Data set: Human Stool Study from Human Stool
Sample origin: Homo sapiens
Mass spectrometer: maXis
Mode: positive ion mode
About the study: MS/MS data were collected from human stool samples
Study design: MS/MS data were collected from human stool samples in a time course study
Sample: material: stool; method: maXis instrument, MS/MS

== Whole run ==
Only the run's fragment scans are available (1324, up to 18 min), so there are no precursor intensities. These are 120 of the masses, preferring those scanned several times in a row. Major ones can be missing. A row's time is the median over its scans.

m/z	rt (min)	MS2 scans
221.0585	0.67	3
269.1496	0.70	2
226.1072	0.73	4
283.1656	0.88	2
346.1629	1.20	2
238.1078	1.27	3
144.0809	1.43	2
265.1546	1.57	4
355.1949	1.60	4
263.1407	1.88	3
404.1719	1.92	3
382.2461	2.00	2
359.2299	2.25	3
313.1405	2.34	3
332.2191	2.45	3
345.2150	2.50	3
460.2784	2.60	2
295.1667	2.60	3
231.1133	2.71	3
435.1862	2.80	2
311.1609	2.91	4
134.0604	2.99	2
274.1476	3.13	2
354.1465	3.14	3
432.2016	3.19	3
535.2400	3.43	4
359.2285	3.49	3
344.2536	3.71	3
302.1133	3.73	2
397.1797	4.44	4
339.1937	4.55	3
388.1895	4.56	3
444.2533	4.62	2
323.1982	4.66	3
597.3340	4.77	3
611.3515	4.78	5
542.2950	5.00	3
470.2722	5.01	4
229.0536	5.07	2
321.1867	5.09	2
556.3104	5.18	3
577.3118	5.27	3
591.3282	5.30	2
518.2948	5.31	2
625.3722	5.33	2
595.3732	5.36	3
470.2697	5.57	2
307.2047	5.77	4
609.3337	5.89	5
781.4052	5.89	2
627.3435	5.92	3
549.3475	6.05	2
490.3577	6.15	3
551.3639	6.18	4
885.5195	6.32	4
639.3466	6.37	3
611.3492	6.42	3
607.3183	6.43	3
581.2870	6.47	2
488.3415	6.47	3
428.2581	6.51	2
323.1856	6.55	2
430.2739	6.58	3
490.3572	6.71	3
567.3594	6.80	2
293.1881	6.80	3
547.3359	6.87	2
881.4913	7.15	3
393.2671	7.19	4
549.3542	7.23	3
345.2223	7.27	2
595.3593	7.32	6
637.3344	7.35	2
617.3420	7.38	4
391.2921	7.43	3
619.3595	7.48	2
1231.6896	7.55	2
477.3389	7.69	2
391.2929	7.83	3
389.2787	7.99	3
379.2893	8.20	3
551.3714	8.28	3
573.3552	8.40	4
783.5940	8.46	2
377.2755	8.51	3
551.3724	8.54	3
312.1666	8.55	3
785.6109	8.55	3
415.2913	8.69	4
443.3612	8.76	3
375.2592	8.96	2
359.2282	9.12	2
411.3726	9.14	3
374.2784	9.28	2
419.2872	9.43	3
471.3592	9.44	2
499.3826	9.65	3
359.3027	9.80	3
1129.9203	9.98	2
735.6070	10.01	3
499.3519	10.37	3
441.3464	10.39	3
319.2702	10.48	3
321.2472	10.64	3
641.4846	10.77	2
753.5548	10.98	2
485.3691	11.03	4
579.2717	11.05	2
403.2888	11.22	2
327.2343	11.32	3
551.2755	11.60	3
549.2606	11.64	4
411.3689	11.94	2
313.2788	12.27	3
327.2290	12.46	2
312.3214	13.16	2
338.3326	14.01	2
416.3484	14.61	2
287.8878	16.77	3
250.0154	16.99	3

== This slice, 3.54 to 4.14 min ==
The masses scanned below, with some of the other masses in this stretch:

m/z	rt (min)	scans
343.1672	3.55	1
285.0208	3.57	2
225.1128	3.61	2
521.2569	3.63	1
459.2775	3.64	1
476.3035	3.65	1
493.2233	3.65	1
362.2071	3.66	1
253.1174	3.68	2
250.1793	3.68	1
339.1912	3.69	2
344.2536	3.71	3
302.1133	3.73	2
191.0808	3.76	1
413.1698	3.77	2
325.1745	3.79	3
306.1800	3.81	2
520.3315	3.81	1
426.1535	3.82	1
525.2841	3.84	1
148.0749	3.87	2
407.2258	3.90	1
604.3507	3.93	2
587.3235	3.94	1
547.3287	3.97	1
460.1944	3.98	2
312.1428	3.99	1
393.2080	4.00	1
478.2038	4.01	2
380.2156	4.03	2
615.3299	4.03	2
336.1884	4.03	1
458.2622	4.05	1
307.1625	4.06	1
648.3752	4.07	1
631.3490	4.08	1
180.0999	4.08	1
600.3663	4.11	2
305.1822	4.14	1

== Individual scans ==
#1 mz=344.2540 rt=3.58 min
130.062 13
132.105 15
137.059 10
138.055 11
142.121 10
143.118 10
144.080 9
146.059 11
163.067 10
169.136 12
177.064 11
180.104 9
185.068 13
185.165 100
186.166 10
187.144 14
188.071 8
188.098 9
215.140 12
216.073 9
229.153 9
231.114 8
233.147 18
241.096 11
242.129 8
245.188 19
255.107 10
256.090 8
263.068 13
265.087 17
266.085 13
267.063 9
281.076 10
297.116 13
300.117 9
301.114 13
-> C17H34N3O4+; most likely C17H33N3O4 as [M+H]+. No structure assigned. A better scan would help confirm this. Estimated probability 0.79.
Possible structures for C17H33N3O4 [M+H]+ (probability):
- Val-Ile-Ile, CCC(C)C(NC(=O)C(NC(=O)C(N)C(C)C)C(C)CC)C(=O)O: 23%
- Val-Leu-Ile, CCC(C)C(NC(=O)C(CC(C)C)NC(=O)C(N)C(C)C)C(=O)O: 12%
- Val-Ile-Leu, CCC(C)C(NC(=O)C(N)C(C)C)C(=O)NC(CC(C)C)C(=O)O: 5%
- Val-Leu-Leu, CC(C)CC(NC(=O)C(CC(C)C)NC(=O)C(N)C(C)C)C(=O)O: 3%
- other: 57%
Assigned peaks:
- 245.188 C12H25N2O3+ loss of C5H9NO
- 229.153 C11H21N2O3+
- 215.140 C10H19N2O3+
- 188.071 C11H10NO2+
- 187.144 C9H19N2O2+
- 185.165 C10H21N2O+
- 177.064 C9H9N2O2+
- 146.059 C9H8NO+
- 144.080 C10H10N+
- 143.118 C7H15N2O+
- 142.121 C8H16NO+
- 138.055 C7H8NO2+
- 137.059 C8H9O2+
- 130.062 C4H8N3O2+

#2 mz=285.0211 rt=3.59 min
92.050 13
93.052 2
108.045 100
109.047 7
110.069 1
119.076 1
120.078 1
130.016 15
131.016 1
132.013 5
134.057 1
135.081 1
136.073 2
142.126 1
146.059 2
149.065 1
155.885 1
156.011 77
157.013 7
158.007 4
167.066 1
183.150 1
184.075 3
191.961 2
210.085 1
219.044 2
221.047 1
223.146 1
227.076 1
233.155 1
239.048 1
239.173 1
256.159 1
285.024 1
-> [M+H]+ of C10H9ClN4O2S, probably Sulfachloropyridazine, Nc1ccc(S(=O)(=O)Nc2ccc(Cl)nn2)cc1. Estimated probability 0.88. Likely class: Benzene and substituted derivatives.
Possible structures for C10H9ClN4O2S [M+H]+ (probability):
- Sulfachloropyridazine, Nc1ccc(S(=O)(=O)Nc2ccc(Cl)nn2)cc1: 88%
- Sulfaclozine, Nc1ccc(S(=O)(=O)Nc2cncc(Cl)n2)cc1: 4%
- other: 8%
Assigned peaks:
- 285.024 C10H10ClN4O2S+ precursor
- 156.011 C6H6NO2S+ (*S(=O)(=O)c1ccc(N)cc1)
- 132.013 C4H6NO2S+
- 130.016 C4H5ClN3+ (*Nc1ccc(Cl)nn1)
- 108.045 C6H6NO+
- 92.050 C6H6N+ (*c1ccc(N)cc1)

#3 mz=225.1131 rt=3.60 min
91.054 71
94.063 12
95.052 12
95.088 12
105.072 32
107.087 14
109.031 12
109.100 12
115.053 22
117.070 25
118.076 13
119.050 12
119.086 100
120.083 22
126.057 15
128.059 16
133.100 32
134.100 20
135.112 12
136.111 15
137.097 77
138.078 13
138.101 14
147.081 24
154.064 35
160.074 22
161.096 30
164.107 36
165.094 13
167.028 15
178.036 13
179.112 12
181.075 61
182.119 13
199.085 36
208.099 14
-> Composition C12H17O4+; not identified further. A better scan would help confirm this. Estimated probability 0.96.
Assigned peaks:
- 161.096 C11H13O+ loss of CH2O2 + H2O
- 147.081 C10H11O+ loss of C2H6O3
- 137.097 C9H13O+ loss of C3H4O3
- 133.100 C10H13+ loss of C2H4O4
- 119.086 C9H11+
- 119.050 C8H7O+
- 117.070 C9H9+
- 115.053 C9H7+
- 109.100 C8H13+
- 107.087 C8H11+
- 105.072 C8H9+
- 91.054 C7H7+

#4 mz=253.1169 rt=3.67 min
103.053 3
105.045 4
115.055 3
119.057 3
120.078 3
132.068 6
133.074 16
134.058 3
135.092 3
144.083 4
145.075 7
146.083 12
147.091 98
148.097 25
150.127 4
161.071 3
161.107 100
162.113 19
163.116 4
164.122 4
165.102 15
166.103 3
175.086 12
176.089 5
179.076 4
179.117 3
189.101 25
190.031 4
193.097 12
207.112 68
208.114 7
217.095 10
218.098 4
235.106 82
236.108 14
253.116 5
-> C12H17N2O4+; most likely C12H16N2O4 as [M+H]+. No structure assigned. Estimated probability 0.99. Likely class: Diazines.
Possible structures for C12H16N2O4 [M+H]+ (probability):
- 3-ethyl-2,5-pyrazinedipropanoic acid, CCc1nc(CCC(=O)O)cnc1CCC(=O)O: 43%
- Cc1nc(CCC(=O)O)c(C)nc1CCC(=O)O: 11%
- O=C(O)CCCc1cnc(CCCC(=O)O)cn1 (in silico): 3%
- other: 43%
Assigned peaks:
- 253.116 C12H17N2O4+ precursor
- 235.106 C12H15N2O3+ loss of H2O
- 217.095 C12H13N2O2+ loss of 2 H2O
- 207.112 C11H15N2O2+ loss of CH2O2
- 193.097 C10H13N2O2+ loss of C2H4O2
- 189.101 C11H13N2O+ loss of CH2O2 + H2O
- 175.086 C10H11N2O+ loss of C2H6O3
- 165.102 C9H13N2O+ loss of C3H4O3
- 161.107 C10H13N2+ loss of C2H4O4
- 147.091 C9H11N2+
- 145.075 C9H9N2+
- 133.074 C8H9N2+

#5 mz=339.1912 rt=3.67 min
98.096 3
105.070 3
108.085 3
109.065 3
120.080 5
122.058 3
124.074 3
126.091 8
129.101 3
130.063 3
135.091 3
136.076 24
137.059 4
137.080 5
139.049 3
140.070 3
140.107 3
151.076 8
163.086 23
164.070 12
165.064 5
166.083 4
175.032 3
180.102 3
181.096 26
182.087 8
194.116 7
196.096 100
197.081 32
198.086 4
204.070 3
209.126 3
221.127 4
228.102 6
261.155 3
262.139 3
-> Candidate ion formulas, none certain: C17H27N2O5+, score 0.33.

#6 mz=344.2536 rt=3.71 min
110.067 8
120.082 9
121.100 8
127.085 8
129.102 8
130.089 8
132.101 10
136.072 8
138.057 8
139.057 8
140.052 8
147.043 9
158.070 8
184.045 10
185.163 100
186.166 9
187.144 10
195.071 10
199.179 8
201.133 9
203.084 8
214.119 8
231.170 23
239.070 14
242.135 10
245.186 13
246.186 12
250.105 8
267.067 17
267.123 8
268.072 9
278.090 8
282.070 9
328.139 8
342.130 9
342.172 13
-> Tentative composition C17H34N3O4+. Estimated probability 0.82.
Possible structures for C17H33N3O4 [M+H]+ (probability):
- Leu-Val-Ile, CCC(C)C(NC(=O)C(NC(=O)C(N)CC(C)C)C(C)C)C(=O)O: 8%
- Ile-Val-Ile, CCC(C)C(N)C(=O)NC(C(=O)NC(C(=O)O)C(C)CC)C(C)C: 5%
- Val-Ile-Leu, CCC(C)C(NC(=O)C(N)C(C)C)C(=O)NC(CC(C)C)C(=O)O: 5%
- Val-Ile-Ile, CCC(C)C(NC(=O)C(NC(=O)C(N)C(C)C)C(C)CC)C(=O)O: 3%
- Leu-Val-Leu, CC(C)CC(N)C(=O)NC(C(=O)NC(CC(C)C)C(=O)O)C(C)C: 3%
- other: 76%
Assigned peaks:
- 246.186 C16H24NO+
- 245.186 C12H25N2O3+ loss of C5H9NO
- 231.170 C11H23N2O3+
- 214.119 C9H16N3O3+
- 199.179 C11H23N2O+
- 187.144 C9H19N2O2+
- 185.163 C10H21N2O+
- 158.070 C9H8N3+
- 136.072 C3H10N3O3+
- 132.101 C6H14NO2+
- 129.102 C6H13N2O+
- 127.085 C6H11N2O+
- 121.100 C9H13+
- 120.082 C8H10N+

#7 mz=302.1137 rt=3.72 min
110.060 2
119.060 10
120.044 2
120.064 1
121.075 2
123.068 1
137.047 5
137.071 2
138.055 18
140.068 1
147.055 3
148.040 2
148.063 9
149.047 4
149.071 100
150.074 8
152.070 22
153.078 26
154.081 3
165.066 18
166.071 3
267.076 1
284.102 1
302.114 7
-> Tentatively Cc1ncc(CO)c(C=NNc2ccc(C(=O)O)cc2)c1O (C15H15N3O4, [M+H]+). Estimated probability 0.54.
Possible structures for C15H15N3O4 [M+H]+ (probability):
- Cc1ncc(CO)c(C=NNc2ccc(C(=O)O)cc2)c1O: 54%
- Cc1ncc(CO)c(C=NN=Cc2ccc(O)c(O)c2)c1O: 6%
- Cc1ncc(CO)c(C=NNC(=O)c2ccc(O)cc2)c1O: 4%
- Cc1ncc(CO)c(C=NNc2cccc(C(=O)O)c2)c1O: 3%
- other: 33%
Assigned peaks:
- 302.114 C15H16N3O4+ precursor
- 165.066 C8H9N2O2+
- 152.070 C8H10NO2+
- 149.071 C8H9N2O+
- 138.055 C7H8NO2+
- 119.060 C7H7N2+

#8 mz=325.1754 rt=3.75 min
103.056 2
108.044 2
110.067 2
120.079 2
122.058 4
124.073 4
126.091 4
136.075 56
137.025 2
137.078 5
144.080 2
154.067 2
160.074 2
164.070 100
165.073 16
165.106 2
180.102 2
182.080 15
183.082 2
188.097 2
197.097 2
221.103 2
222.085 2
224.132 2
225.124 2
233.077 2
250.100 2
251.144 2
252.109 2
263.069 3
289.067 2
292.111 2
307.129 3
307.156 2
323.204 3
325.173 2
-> Tentative composition C16H25N2O5+. The call may need more than this one scan. Estimated probability 0.66.
Assigned peaks:
- 325.173 C16H25N2O5+ precursor
- 182.080 C9H12NO3+
- 164.070 C9H10NO2+
- 136.075 C8H10NO+
- 126.091 C7H12NO+

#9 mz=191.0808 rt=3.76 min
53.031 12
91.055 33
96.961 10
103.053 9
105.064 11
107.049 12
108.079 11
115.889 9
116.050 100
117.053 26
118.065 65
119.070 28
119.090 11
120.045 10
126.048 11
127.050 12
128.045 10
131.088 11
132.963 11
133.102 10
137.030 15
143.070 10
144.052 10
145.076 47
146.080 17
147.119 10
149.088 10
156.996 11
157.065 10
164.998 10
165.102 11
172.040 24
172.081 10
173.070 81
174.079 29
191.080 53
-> C10H11N2O2+; most likely C10H10N2O2 as [M+H]+. No structure assigned. Estimated probability 0.80.
Assigned peaks:
- 191.080 C10H11N2O2+ precursor
- 173.070 C10H9N2O+ loss of H2O
- 145.076 C9H9N2+ loss of CH2O2
- 127.050 C5H7N2O2+ loss of C5H4
- 120.045 C7H6NO+ loss of C3H5NO
- 118.065 C8H8N+ loss of C2H3NO2
- 116.050 C8H6N+ loss of C2H5NO2
- 108.079 C7H10N+ loss of C3HNO2
- 107.049 C7H7O+ loss of C3H4N2O
- 103.053 C8H7+ loss of C2H4N2O2
- 91.055 C7H7+

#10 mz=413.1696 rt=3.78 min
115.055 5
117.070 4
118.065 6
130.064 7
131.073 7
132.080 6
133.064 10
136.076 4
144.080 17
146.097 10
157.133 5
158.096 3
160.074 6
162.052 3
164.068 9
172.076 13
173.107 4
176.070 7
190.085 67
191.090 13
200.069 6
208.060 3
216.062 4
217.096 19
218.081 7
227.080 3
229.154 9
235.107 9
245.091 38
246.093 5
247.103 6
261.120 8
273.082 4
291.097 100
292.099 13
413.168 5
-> C22H25N2O6+; most likely C22H24N2O6 as [M+H]+. No structure assigned. Estimated probability 0.93. Likely class: Carboxylic acids and derivatives.
Possible structures for C22H24N2O6 [M+H]+ (probability):
- O=C(O)CN1C(=O)C(NC(CC(O)c2ccccc2)C(=O)O)CCc2ccccc21 (in silico): 15%
- other: 85%
Assigned peaks:
- 413.168 C22H25N2O6+ precursor
- 291.097 C14H15N2O5+
- 245.091 C13H13N2O3+
- 235.107 C12H15N2O3+
- 218.081 C12H12NO3+
- 217.096 C12H13N2O2+
- 200.069 C12H10NO2+
- 190.085 C11H12NO2+
- 176.070 C10H10NO2+
- 173.107 C11H13N2+
- 172.076 C11H10NO+
- 160.074 C10H10NO+
- 157.133 C8H17N2O+
- 146.097 C10H12N+
- 144.080 C10H10N+
- 136.076 C8H10NO+
- 133.064 C9H9O+
- 132.080 C9H10N+
- 130.064 C9H8N+
- 118.065 C8H8N+
- 115.055 C9H7+

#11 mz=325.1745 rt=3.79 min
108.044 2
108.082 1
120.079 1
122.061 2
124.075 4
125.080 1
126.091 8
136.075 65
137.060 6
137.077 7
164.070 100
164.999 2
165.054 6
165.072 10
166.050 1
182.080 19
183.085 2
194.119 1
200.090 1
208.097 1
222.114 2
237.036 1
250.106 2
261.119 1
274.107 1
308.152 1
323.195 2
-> Tentative composition C16H25N2O5+. The call may need more than this one scan. Estimated probability 0.63.
Assigned peaks:
- 182.080 C9H12NO3+
- 165.054 C9H9O3+
- 164.070 C9H10NO2+
- 137.060 C8H9O2+
- 136.075 C8H10NO+
- 126.091 C7H12NO+

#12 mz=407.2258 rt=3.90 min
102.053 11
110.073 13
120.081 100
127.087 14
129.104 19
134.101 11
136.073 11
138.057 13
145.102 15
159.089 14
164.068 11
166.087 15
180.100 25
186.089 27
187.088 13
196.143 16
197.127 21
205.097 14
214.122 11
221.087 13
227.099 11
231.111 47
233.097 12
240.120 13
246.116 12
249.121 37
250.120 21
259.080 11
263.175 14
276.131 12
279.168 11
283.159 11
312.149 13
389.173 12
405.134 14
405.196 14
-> Tentative composition C20H31N4O5+. A better scan would help confirm this. Estimated probability 0.72.
Assigned peaks:
- 233.097 C17H13O+
- 221.087 C6H13N4O5+
- 214.122 C14H16NO+
- 205.097 C11H13N2O2+
- 196.143 C10H18N3O+
- 187.088 C11H11N2O+
- 166.087 C9H12NO2+
- 145.102 C11H13+
- 138.057 C7H8NO2+
- 129.104 C6H13N2O+
- 127.087 C6H11N2O+
- 120.081 C8H10N+

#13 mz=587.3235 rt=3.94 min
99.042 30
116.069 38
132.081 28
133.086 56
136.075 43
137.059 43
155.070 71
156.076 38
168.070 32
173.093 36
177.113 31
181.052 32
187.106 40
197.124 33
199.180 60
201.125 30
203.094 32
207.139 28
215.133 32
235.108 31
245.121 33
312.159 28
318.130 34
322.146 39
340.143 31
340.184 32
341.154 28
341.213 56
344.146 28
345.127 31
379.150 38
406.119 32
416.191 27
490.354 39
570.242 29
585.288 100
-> Tentative composition C26H51O14+. This ion alone may not settle the call. Some main peaks are unassigned, so the spectrum may be mixed.

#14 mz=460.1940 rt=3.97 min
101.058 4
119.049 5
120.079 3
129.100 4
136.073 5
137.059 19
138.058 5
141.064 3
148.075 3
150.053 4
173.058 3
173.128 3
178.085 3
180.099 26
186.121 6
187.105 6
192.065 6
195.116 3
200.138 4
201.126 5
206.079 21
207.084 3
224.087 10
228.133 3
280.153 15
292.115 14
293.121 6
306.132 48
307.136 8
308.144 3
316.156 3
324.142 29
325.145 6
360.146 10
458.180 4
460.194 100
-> Not annotated.

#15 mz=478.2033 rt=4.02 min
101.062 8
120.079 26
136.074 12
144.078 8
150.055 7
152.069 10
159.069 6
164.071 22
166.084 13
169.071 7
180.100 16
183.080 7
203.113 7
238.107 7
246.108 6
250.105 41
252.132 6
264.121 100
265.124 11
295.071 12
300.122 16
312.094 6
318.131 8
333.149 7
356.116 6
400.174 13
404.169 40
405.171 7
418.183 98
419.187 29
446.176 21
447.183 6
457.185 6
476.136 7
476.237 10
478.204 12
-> Precursor loses CH4O to 446.176, C2H4O2 to 418.183.

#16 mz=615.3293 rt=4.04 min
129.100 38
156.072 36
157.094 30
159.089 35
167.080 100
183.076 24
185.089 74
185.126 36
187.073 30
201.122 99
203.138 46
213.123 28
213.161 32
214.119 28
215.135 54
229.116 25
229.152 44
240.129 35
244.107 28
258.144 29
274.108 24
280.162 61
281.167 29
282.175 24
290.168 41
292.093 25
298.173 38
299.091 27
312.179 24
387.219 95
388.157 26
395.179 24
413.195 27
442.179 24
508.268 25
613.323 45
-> C27H47N6O10+; most likely C27H46N6O10 as [M+H]+. No structure assigned. Estimated probability 0.92. Likely class: Polypeptides. A better scan would help confirm this.
Assigned peaks:
- 508.268 C25H38N3O8+
- 442.179 C19H28N3O9+
- 388.157 C17H26NO9+
- 298.173 C9H24N5O6+
- 292.093 C13H14N3O5+
- 282.175 C9H24N5O5+
- 258.144 C11H20N3O4+
- 240.129 C6H18N5O5+
- 229.152 C11H21N2O3+
- 229.116 C5H17N4O6+
- 214.119 C9H16N3O3+
- 213.161 C11H21N2O2+
- 213.123 C10H17N2O3+
- 203.138 C9H19N2O3+
- 201.122 C9H17N2O3+
- 183.076 C8H11N2O3+

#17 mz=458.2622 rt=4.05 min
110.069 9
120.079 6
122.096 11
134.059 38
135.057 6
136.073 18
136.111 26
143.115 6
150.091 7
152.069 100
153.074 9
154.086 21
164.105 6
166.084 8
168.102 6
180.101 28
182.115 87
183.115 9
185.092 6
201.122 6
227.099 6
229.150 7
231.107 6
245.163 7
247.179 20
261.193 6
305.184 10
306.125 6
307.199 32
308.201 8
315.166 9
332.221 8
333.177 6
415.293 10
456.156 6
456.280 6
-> Tentative composition C25H36N3O5+. Estimated probability 0.56.
Assigned peaks:
- 333.177 C18H25N2O4+
- 307.199 C17H27N2O3+
- 305.184 C17H25N2O3+
- 247.179 C15H23N2O+
- 245.163 C15H21N2O+
- 201.122 C9H17N2O3+
- 185.092 C8H13N2O3+
- 183.115 C9H15N2O2+
- 168.102 C9H14NO2+
- 154.086 C8H12NO2+
- 152.069 C8H10NO2+
- 150.091 C9H12NO+
- 136.111 C9H14N+
- 134.059 C8H8NO+
- 122.096 C8H12N+

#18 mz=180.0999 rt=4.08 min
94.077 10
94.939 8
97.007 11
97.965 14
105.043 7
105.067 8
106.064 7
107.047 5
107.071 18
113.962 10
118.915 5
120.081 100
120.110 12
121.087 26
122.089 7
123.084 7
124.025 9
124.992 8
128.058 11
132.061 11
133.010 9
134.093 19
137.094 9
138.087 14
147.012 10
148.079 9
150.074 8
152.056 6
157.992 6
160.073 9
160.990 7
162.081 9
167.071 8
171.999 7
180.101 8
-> Precursor loses CH2O2 to 134.093. Candidate ion formulas, none certain: C10H14NO2+, score 0.18.

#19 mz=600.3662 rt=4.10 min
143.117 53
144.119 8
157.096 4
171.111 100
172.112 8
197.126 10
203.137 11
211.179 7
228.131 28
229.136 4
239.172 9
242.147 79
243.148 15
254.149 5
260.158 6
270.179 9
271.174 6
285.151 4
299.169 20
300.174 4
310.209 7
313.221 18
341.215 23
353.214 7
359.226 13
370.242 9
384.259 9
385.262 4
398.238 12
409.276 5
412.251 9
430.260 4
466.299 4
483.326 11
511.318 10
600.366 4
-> C27H50N7O8+; most likely C27H49N7O8 as [M+H]+. No structure assigned. Estimated probability 0.91.
Assigned peaks:
- 600.366 C27H50N7O8+ precursor
- 483.326 C23H43N6O5+
- 260.158 C11H22N3O4+
- 239.172 C8H23N4O4+
- 228.131 C5H18N5O5+

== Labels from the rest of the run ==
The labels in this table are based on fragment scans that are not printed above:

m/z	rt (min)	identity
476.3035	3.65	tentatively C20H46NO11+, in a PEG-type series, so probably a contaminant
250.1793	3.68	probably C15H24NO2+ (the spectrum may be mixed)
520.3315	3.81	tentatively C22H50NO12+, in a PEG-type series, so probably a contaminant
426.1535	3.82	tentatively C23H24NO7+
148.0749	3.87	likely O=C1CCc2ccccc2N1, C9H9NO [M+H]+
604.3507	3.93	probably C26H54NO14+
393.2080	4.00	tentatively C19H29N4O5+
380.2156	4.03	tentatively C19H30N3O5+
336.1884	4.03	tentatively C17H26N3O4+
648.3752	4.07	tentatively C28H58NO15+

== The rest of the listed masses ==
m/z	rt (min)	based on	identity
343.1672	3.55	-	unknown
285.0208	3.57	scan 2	likely Sulfachloropyridazine, C10H9ClN4O2S [M+H]+, often an added standard
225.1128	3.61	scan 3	probably C12H17O4+
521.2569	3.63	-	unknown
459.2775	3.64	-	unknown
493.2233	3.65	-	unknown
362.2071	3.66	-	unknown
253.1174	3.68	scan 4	probably C12H16N2O4 [M+H]+
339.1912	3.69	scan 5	unknown
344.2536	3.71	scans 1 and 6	probably C17H33N3O4 [M+H]+
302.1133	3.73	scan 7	tentatively Cc1ncc(CO)c(C=NNc2ccc(C(=O)O)cc2)c1O, C15H15N3O4 [M+H]+
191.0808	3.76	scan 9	probably C10H10N2O2 [M+H]+
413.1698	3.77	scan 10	probably C22H24N2O6 [M+H]+
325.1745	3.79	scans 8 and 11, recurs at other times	tentatively C16H25N2O5+ (perhaps background, or a peak's tail)
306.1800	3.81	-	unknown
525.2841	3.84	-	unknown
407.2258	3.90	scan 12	tentatively C20H31N4O5+
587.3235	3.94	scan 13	tentatively C26H51O14+ (the spectrum may be mixed)
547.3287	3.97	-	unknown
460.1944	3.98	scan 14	unknown
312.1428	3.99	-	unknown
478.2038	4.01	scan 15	unknown
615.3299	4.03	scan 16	probably C27H46N6O10 [M+H]+
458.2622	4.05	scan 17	tentatively C25H36N3O5+
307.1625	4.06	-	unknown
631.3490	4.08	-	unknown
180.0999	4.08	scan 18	unknown
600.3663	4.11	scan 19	probably C27H49N7O8 [M+H]+
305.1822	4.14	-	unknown